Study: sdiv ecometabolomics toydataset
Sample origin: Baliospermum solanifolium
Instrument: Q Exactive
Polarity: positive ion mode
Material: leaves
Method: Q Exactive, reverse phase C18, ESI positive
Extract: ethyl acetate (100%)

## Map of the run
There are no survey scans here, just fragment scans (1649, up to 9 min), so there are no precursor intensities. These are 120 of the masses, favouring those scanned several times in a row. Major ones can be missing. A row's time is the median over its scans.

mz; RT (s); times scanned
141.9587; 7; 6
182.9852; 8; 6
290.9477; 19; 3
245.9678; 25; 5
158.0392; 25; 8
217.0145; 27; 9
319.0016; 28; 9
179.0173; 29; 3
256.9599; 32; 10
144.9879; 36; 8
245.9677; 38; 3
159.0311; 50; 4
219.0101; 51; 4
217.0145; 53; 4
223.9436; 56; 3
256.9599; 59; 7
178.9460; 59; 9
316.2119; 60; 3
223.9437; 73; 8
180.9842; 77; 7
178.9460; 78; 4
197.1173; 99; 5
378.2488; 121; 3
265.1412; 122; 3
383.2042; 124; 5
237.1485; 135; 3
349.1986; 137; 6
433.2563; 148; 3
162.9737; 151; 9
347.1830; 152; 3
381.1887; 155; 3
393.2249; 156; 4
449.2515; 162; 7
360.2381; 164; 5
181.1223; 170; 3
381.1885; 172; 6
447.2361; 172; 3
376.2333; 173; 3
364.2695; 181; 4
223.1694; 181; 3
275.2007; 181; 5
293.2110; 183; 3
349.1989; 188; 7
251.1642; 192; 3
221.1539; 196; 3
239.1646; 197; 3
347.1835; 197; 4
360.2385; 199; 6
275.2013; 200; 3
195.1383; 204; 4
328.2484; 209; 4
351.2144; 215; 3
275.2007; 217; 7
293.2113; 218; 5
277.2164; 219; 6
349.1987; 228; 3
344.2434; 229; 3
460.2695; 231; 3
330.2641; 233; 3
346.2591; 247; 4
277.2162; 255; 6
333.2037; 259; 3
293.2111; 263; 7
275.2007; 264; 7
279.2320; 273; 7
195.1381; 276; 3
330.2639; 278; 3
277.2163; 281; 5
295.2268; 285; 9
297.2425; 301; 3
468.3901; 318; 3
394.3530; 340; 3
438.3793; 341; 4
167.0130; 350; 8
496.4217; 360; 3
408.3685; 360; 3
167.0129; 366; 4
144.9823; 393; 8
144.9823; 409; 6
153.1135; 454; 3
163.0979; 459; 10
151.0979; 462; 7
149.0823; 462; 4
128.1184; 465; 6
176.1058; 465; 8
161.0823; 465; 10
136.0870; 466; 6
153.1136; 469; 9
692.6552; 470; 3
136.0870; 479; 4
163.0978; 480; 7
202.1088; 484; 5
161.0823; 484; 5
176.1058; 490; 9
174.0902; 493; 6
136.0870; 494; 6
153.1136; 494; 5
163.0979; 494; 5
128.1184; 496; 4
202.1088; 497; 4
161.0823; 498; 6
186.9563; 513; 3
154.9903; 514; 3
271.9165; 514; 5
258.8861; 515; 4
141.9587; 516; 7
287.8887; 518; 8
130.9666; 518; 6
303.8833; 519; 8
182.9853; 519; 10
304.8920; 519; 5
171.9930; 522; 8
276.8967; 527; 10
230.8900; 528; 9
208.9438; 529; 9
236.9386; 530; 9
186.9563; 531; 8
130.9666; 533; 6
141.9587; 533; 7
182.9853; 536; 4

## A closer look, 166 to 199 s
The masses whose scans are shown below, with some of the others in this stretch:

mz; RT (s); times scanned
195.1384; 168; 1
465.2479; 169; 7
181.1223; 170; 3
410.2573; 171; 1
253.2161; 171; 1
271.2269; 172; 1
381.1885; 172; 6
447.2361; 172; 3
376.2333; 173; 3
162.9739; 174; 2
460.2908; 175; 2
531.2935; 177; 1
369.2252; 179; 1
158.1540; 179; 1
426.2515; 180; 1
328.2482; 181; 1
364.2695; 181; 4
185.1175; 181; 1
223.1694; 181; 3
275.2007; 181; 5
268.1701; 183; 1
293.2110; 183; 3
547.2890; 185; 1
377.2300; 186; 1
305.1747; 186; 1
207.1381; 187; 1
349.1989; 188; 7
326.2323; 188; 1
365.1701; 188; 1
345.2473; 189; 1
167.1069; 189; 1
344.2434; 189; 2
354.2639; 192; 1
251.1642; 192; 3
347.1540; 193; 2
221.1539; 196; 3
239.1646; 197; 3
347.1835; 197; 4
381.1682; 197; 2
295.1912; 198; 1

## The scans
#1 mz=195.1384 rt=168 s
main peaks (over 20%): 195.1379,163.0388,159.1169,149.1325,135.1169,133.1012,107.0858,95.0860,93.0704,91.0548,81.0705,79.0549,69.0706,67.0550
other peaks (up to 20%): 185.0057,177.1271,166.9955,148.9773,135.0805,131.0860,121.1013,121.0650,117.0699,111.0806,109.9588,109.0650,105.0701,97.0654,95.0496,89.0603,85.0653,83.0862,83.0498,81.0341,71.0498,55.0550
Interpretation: Composition C12H19O2+; not identified further. Confidence 1.00.
Peak assignments: 55.0550 C4H7+ (C8H12O2 lost); 67.0550 C5H7+ (C7H12O2 lost); 69.0706 C5H9+ (C7H10O2 lost); 79.0549 C6H7+ (C6H12O2 lost); 81.0341 C5H5O+ (C7H14O lost); 81.0705 C6H9+ (C6H10O2 lost); 83.0498 C5H7O+ (C7H12O lost); 83.0862 C6H11+ (C6H8O2 lost); 91.0548 C7H7+ (C5H12O2 lost); 93.0704 C7H9+ (C5H10O2 lost); 95.0860 C7H11+ (C5H8O2 lost); 97.0654 C6H9O+ (C6H10O lost); 105.0701 C8H9+ (C4H10O2 lost); 107.0858 C8H11+ (C4H8O2 lost); 117.0699 C9H9+; 121.1013 C9H13+ (C3H6O2 lost); 131.0860 C10H11+; 133.1012 C10H13+ (C2H6O2 lost); 135.0805 C9H11O+ (C3H8O lost); 135.1169 C10H15+ (C2H4O2 lost); 149.1325 C11H17+ (CH2O2 lost); 159.1169 C12H15+ (2 H2O lost); 177.1271 C12H17O+ (H2O lost); 195.1379 C12H19O2+ (precursor)

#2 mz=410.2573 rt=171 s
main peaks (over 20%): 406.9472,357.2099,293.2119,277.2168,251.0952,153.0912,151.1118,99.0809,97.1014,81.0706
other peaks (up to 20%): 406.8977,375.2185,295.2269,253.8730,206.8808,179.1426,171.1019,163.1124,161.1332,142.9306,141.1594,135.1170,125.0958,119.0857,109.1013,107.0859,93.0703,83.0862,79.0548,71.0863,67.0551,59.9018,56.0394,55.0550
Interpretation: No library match. Candidate ion formulas, none certain: C19H40NO6S+, score 0.78. If C19H40NO6S+: assigned product ions: 357.2099 C19H33O4S+, 295.2269 C18H31O3+, 293.2119 C18H29O3+, 277.2168 C18H29O2+, 251.0952 C10H19O5S+, 179.1426 C12H19O+, 171.1019 C9H15O3+, 163.1124 C11H15O+, 161.1332 C12H17+, 153.0912 C9H13O2+, 151.1118 C10H15O+, 135.1170 C10H15+, 125.0958 C8H13O+, 119.0857 C9H11+, 109.1013 C8H13+, 107.0859 C8H11+, 99.0809 C6H11O+, 97.1014 C7H13+, 93.0703 C7H9+, 83.0862 C6H11+, 81.0706 C6H9+, 79.0548 C6H7+, 71.0863 C5H11+, 67.0551 C5H7+, 55.0550 C4H7+.

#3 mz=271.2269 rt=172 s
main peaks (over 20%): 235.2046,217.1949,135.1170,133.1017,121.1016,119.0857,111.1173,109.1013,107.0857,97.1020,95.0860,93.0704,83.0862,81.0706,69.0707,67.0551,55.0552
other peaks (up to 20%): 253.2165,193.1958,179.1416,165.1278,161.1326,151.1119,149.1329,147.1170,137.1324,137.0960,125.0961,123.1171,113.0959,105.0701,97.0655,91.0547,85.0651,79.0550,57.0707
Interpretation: Composition C16H31O3+; not identified further. Confidence 1.00. Class: Fatty Acyls.
Peak assignments: 55.0552 C4H7+; 57.0707 C4H9+; 67.0551 C5H7+; 69.0707 C5H9+; 79.0550 C6H7+; 81.0706 C6H9+ (C10H22O3 lost); 83.0862 C6H11+ (C10H20O3 lost); 85.0651 C5H9O+ (C11H22O2 lost); 91.0547 C7H7+; 93.0704 C7H9+; 95.0860 C7H11+ (C9H20O3 lost); 97.0655 C6H9O+ (C10H22O2 lost); 97.1020 C7H13+ (C9H18O3 lost); 105.0701 C8H9+; 107.0857 C8H11+; 109.1013 C8H13+ (C8H18O3 lost); 111.1173 C8H15+ (C8H16O3 lost); 113.0959 C7H13O+ (C9H18O2 lost); 119.0857 C9H11+; 121.1016 C9H13+; 123.1171 C9H15+ (C7H16O3 lost); 125.0961 C8H13O+ (C8H18O2 lost); 133.1017 C10H13+; 135.1170 C10H15+; 137.0960 C9H13O+; 137.1324 C10H17+ (C6H14O3 lost); 147.1170 C11H15+; 149.1329 C11H17+; 193.1958 C14H25+ (C2H6O3 lost); 217.1949 C16H25+ (3 H2O lost); 253.2165 C16H29O2+ (H2O lost)

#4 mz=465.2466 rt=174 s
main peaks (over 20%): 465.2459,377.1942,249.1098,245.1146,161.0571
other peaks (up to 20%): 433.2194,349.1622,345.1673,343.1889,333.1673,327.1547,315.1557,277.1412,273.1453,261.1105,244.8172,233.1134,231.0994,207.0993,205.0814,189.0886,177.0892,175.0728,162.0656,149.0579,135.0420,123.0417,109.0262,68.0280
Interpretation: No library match. Formula: undetermined.

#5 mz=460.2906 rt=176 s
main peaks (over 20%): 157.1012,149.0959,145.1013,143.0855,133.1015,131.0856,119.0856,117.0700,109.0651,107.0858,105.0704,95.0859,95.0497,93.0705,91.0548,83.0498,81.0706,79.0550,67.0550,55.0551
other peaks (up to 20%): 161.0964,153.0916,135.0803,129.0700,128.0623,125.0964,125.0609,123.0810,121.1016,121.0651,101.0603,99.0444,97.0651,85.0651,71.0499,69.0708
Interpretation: Ion C23H42NO8+, likely [M+NH4]+ of C23H38O8; structure open. Confidence 0.91.
Peak assignments: 55.0551 C4H7+; 67.0550 C5H7+; 69.0708 C5H9+; 71.0499 C4H7O+; 79.0550 C6H7+; 81.0706 C6H9+; 83.0498 C5H7O+; 85.0651 C5H9O+; 91.0548 C7H7+; 93.0705 C7H9+; 95.0497 C6H7O+; 95.0859 C7H11+; 97.0651 C6H9O+; 99.0444 C5H7O2+; 101.0603 C5H9O2+; 105.0704 C8H9+; 107.0858 C8H11+; 109.0651 C7H9O+; 117.0700 C9H9+; 119.0856 C9H11+; 121.0651 C8H9O+; 121.1016 C9H13+; 123.0810 C8H11O+; 125.0609 C7H9O2+; 125.0964 C8H13O+; 129.0700 C10H9+; 131.0856 C10H11+; 133.1015 C10H13+; 135.0803 C9H11O+; 143.0855 C11H11+; 145.1013 C11H13+; 149.0959 C10H13O+; 153.0916 C9H13O2+; 157.1012 C12H13+; 161.0964 C11H13O+

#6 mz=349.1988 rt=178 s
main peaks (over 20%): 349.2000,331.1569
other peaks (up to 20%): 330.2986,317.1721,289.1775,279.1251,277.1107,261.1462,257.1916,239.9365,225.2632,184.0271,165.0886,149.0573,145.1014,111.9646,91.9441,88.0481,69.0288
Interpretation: Composition C18H30NaO5+; not identified further. A better scan would help confirm this.

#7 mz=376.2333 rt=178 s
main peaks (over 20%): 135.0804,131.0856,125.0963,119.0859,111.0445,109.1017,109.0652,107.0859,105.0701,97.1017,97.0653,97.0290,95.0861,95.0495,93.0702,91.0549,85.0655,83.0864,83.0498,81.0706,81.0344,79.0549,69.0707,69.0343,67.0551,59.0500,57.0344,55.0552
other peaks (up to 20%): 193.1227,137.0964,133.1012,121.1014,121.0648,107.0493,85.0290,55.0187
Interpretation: Ion C18H34NO7+, likely [M+NH4]+ of C18H30O7; structure open. Confidence 0.95.
Peak assignments: 55.0187 C3H3O+; 55.0552 C4H7+; 57.0344 C3H5O+; 59.0500 C3H7O+; 67.0551 C5H7+; 69.0343 C4H5O+; 69.0707 C5H9+; 79.0549 C6H7+; 81.0344 C5H5O+; 81.0706 C6H9+; 83.0498 C5H7O+; 83.0864 C6H11+; 85.0290 C4H5O2+; 85.0655 C5H9O+; 91.0549 C7H7+; 93.0702 C7H9+; 95.0495 C6H7O+; 95.0861 C7H11+; 97.0290 C5H5O2+; 97.0653 C6H9O+; 97.1017 C7H13+; 105.0701 C8H9+; 107.0493 C7H7O+; 107.0859 C8H11+; 109.0652 C7H9O+; 109.1017 C8H13+; 111.0445 C6H7O2+; 119.0859 C9H11+; 121.0648 C8H9O+; 121.1014 C9H13+; 125.0963 C8H13O+; 131.0856 C10H11+; 133.1012 C10H13+; 135.0804 C9H11O+; 137.0964 C9H13O+; 193.1227 C12H17O2+

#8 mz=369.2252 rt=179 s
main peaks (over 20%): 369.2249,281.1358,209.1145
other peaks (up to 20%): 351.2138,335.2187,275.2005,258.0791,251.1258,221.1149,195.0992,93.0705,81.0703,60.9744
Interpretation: A weak lead: FA 18:1;O4, C18H34O6, [M+Na]+. Confidence 0.62.
Peak assignments: 81.0703 C6H9+; 195.0992 C9H16NaO3+ (C9H18O3 lost); 209.1145 C10H18NaO3+ (C8H16O3 lost); 251.1258 C12H20NaO4+ (C6H14O2 lost); 275.2005 C18H27O2+; 281.1358 C13H22NaO5+ (C5H12O lost); 369.2249 C18H34NaO6+ (precursor)

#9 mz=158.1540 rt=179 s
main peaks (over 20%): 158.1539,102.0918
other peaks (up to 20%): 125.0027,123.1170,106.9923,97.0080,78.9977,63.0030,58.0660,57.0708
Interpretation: Ion C9H20NO+, likely [M+H]+ of C9H19NO; structure open. Confidence 0.81.
Peak assignments: 57.0708 C4H9+ (C5H11NO lost); 58.0660 C3H8N+ (C6H12O lost); 102.0918 C5H12NO+ (C4H8 lost); 158.1539 C9H20NO+ (precursor)

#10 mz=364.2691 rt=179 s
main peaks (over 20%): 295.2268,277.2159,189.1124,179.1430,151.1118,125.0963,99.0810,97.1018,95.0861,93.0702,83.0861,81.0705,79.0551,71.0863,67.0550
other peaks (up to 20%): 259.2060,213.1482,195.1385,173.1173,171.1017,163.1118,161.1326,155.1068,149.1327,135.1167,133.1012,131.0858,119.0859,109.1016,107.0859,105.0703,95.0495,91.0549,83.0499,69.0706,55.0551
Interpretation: Appears at about the same time as scan 8, and together they fit one molecule, C18H34O6, as [M+Na]+ there and [M+NH4]+ here. So this ion is probably C18H38NO6+.
Peak assignments: 55.0551 C4H7+; 67.0550 C5H7+; 69.0706 C5H9+; 71.0863 C5H11+; 79.0551 C6H7+; 81.0705 C6H9+; 83.0499 C5H7O+; 83.0861 C6H11+; 91.0549 C7H7+; 93.0702 C7H9+; 95.0495 C6H7O+; 95.0861 C7H11+; 97.1018 C7H13+; 99.0810 C6H11O+; 105.0703 C8H9+; 107.0859 C8H11+; 109.1016 C8H13+; 119.0859 C9H11+; 125.0963 C8H13O+; 131.0858 C10H11+; 133.1012 C10H13+; 135.1167 C10H15+; 149.1327 C11H17+; 151.1118 C10H15O+; 155.1068 C9H15O2+; 161.1326 C12H17+; 163.1118 C11H15O+; 171.1017 C9H15O3+; 173.1173 C9H17O3+ (C9H21NO3 lost); 179.1430 C12H19O+; 189.1124 C9H17O4+ (C9H21NO2 lost); 195.1385 C12H19O2+

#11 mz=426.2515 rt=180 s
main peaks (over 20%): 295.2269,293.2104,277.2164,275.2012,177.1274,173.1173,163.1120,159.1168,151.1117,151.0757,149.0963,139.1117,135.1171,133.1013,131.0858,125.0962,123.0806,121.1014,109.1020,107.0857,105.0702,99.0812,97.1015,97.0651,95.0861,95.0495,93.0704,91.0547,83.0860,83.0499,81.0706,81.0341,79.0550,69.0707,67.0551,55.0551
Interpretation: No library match. Formula: undetermined. Small ions: 173.1173 C9H17O3+, 163.1120 C11H15O+, 151.0757 C9H11O2+, 149.0963 C10H13O+, 139.1117 C9H15O+, 135.1171 C10H15+, 133.1013 C10H13+, 131.0858 C10H11+, 125.0962 C8H13O+, 123.0806 C8H11O+, 121.1014 C9H13+, 109.1020 C8H13+, 107.0857 C8H11+, 105.0702 C8H9+, 97.1015 C7H13+, 97.0651 C6H9O+, 95.0861 C7H11+, 95.0495 C6H7O+, 93.0704 C7H9+, 91.0547 C7H7+, 83.0860 C6H11+, 81.0341 C5H5O+. Often a marker: 91.0547 (benzyl or tropylium); isomers are possible.

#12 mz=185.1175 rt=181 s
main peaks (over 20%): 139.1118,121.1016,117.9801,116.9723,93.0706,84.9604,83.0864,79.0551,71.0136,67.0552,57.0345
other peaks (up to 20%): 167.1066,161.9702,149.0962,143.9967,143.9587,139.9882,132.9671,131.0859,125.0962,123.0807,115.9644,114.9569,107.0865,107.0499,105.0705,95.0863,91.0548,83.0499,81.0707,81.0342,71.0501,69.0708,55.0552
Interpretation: Composition C10H17O3+; not identified further. Confidence 1.00.
Peak assignments: 55.0552 C4H7+ (C6H10O3 lost); 57.0345 C3H5O+ (C7H12O2 lost); 67.0552 C5H7+ (C5H10O3 lost); 69.0708 C5H9+ (C5H8O3 lost); 71.0136 C3H3O2+ (C7H14O lost); 71.0501 C4H7O+ (C6H10O2 lost); 79.0551 C6H7+ (C4H10O3 lost); 81.0342 C5H5O+ (C5H12O2 lost); 81.0707 C6H9+ (C4H8O3 lost); 83.0499 C5H7O+ (C5H10O2 lost); 83.0864 C6H11+ (C4H6O3 lost); 91.0548 C7H7+; 93.0706 C7H9+ (C3H8O3 lost); 95.0863 C7H11+ (C3H6O3 lost); 105.0705 C8H9+; 107.0865 C8H11+ (C2H6O3 lost); 121.1016 C9H13+ (CH2O2 + H2O lost); 131.0859 C10H11+ (3 H2O lost); 139.1118 C9H15O+ (CH2O2 lost); 149.0962 C10H13O+ (2 H2O lost); 167.1066 C10H15O2+ (H2O lost)

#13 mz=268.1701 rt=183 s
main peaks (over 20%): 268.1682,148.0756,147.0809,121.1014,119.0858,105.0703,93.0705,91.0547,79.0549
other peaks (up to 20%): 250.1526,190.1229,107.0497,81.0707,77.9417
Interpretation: Ion C18H22NO+, likely [M+H]+ of C18H21NO; structure open. Confidence 0.92. Class: Fatty Acyls.
Peak assignments: 79.0549 C6H7+ (C12H15NO lost); 81.0707 C6H9+ (C12H13NO lost); 91.0547 C7H7+ (C11H15NO lost); 93.0705 C7H9+ (C11H13NO lost); 105.0703 C8H9+ (C10H13NO lost); 107.0497 C7H7O+ (C11H15N lost); 119.0858 C9H11+ (C9H11NO lost); 121.1014 C9H13+ (C9H9NO lost); 147.0809 C10H11O+ (C8H11N lost); 148.0756 C9H10NO+ (C9H12 lost); 190.1229 C12H16NO+ (C6H6 lost); 268.1682 C18H22NO+ (precursor)

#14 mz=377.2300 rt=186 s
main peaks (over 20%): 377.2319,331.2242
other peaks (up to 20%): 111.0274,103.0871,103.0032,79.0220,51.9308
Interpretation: Ion formula probably C20H34NaO5+.

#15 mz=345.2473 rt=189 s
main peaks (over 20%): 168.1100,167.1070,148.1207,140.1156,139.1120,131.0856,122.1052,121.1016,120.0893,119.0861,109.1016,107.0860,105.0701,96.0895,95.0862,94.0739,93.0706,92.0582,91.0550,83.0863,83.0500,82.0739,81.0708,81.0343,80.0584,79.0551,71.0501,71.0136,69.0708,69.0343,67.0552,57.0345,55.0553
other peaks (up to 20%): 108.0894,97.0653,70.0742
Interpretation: Ion C18H34NO5+, likely [M+NH4]+ of C18H30O5; structure open. What was isolated is the M+1 isotope of that ion. Confidence 0.80.

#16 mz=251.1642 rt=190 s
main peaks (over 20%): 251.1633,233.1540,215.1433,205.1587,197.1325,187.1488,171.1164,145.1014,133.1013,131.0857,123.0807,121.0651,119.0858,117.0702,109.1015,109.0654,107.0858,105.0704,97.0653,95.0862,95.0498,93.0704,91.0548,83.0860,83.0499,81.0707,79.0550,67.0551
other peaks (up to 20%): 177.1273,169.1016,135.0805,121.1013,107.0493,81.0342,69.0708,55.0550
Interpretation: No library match. Formula: undetermined. Precursor loses H2O to 233.1540, 2 H2O to 215.1433, 3 H2O to 197.1325, CH2O2 + H2O to 187.1488. Small ions: 145.1014 C11H13+, 135.0805 C9H11O+, 133.1013 C10H13+, 131.0857 C10H11+, 123.0807 C8H11O+, 121.1013 C9H13+, 121.0651 C8H9O+, 119.0858 C9H11+, 117.0702 C9H9+, 109.1015 C8H13+, 109.0654 C7H9O+, 107.0858 C8H11+, 107.0493 C7H7O+, 105.0704 C8H9+, 97.0653 C6H9O+, 95.0862 C7H11+, 95.0498 C6H7O+, 93.0704 C7H9+, 91.0548 C7H7+, 83.0860 C6H11+. Often a marker: 91.0548 (benzyl or tropylium); isomers are possible.

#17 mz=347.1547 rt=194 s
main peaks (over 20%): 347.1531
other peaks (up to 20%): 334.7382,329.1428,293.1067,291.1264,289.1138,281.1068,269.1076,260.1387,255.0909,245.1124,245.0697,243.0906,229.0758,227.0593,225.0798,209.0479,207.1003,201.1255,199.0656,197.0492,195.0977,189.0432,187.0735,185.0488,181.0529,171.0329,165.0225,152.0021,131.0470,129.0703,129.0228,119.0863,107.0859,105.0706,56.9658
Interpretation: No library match. Formula: undetermined. Precursor loses C6H6 to 269.1076. Small ions: 129.0703 C10H9+, 119.0863 C9H11+, 107.0859 C8H11+, 105.0706 C8H9+.

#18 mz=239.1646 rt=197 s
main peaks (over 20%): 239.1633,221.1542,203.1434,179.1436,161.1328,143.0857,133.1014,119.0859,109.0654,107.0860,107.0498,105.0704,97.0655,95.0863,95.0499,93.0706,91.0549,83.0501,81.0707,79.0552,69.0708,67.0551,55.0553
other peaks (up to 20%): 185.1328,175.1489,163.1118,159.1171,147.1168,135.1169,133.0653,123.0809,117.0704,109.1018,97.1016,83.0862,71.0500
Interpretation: Composition C14H23O3+; not identified further. Confidence 0.99.
Peak assignments: 55.0553 C4H7+ (C10H16O3 lost); 67.0551 C5H7+ (C9H16O3 lost); 69.0708 C5H9+ (C9H14O3 lost); 71.0500 C4H7O+ (C10H16O2 lost); 79.0552 C6H7+ (C8H16O3 lost); 81.0707 C6H9+ (C8H14O3 lost); 83.0501 C5H7O+ (C9H16O2 lost); 83.0862 C6H11+ (C8H12O3 lost); 91.0549 C7H7+ (C7H16O3 lost); 93.0706 C7H9+ (C7H14O3 lost); 95.0499 C6H7O+ (C8H16O2 lost); 95.0863 C7H11+ (C7H12O3 lost); 97.0655 C6H9O+ (C8H14O2 lost); 97.1016 C7H13+ (C7H10O3 lost); 105.0704 C8H9+ (C6H14O3 lost); 107.0498 C7H7O+ (C7H16O2 lost); 107.0860 C8H11+ (C6H12O3 lost); 109.0654 C7H9O+ (C7H14O2 lost); 109.1018 C8H13+ (C6H10O3 lost); 117.0704 C9H9+; 119.0859 C9H11+ (C5H12O3 lost); 123.0809 C8H11O+ (C6H12O2 lost); 133.1014 C10H13+ (C4H10O3 lost); 135.1169 C10H15+ (C4H8O3 lost); 143.0857 C11H11+; 147.1168 C11H15+ (C3H8O3 lost); 159.1171 C12H15+; 161.1328 C12H17+ (C2H6O3 lost); 163.1118 C11H15O+ (C3H8O2 lost); 175.1489 C13H19+ (CH2O2 + H2O lost); 179.1436 C12H19O+ (C2H4O2 lost); 185.1328 C14H17+ (3 H2O lost); 203.1434 C14H19O+ (2 H2O lost); 221.1542 C14H21O2+ (H2O lost); 239.1633 C14H23O3+ (precursor)

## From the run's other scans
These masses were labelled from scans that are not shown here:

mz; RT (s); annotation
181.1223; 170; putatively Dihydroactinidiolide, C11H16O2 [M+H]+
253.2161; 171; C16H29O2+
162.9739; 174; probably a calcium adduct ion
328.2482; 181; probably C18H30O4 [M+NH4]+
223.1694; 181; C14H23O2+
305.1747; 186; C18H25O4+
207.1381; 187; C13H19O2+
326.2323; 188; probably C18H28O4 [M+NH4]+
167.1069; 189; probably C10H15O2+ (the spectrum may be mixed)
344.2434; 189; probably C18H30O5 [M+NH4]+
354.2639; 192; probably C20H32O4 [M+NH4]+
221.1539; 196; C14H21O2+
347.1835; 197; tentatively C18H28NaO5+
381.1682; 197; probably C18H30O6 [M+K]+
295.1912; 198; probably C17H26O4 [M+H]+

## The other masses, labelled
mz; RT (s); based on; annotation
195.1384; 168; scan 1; C12H19O2+
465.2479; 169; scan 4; unassigned
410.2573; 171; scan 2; unassigned
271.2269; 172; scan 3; C16H31O3+
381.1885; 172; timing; probably [M+Na]+ of the molecule that gives 376.2333 (C18H30O7)
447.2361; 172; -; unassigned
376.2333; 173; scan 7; probably C18H30O7 [M+NH4]+
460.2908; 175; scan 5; probably C23H38O8 [M+NH4]+
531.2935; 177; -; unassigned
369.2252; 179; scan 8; tentatively FA 18:1;O4, C18H34O6 [M+Na]+
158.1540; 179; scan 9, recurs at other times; probably C9H19NO [M+H]+ (perhaps background, or a peak's tail)
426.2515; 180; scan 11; unassigned
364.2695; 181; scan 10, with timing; probably [M+NH4]+ of the molecule that gives 369.2252 (tentatively FA 18:1;O4)
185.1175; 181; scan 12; C10H17O3+
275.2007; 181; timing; probably [M+H-2H2O]+ of the molecule that gives 328.2482 (C18H30O4)
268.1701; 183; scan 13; probably C18H21NO [M+H]+
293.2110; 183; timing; probably [M+H-H2O]+ of the molecule that gives 328.2482 (C18H30O4)
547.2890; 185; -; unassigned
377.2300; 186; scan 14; tentatively C20H34NaO5+
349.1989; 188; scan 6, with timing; probably [M+Na]+ of the molecule that gives 344.2434 (C18H30O5)
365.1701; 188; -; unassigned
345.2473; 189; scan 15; perhaps an isotope peak of C18H34NO5+
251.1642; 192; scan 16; unassigned
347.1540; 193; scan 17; unassigned
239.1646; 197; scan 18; C14H23O3+

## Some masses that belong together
- At 173 s, 2 masses probably come from one molecule, C18H30O7: 376.2333 [M+NH4]+ and 381.1885 [M+Na]+.
- At 179 s, 2 masses probably come from one molecule, tentatively FA 18:1;O4 (C18H34O6): 369.2252 [M+Na]+ and 364.2695 [M+NH4]+.
- At 181 s, 3 masses probably come from one molecule, C18H30O4: 328.2482 [M+NH4]+, 293.2110 [M+H-H2O]+ and 275.2007 [M+H-2H2O]+.
- At 189 s, 2 masses probably come from one molecule, C18H30O5: 344.2434 [M+NH4]+ and 349.1989 [M+Na]+.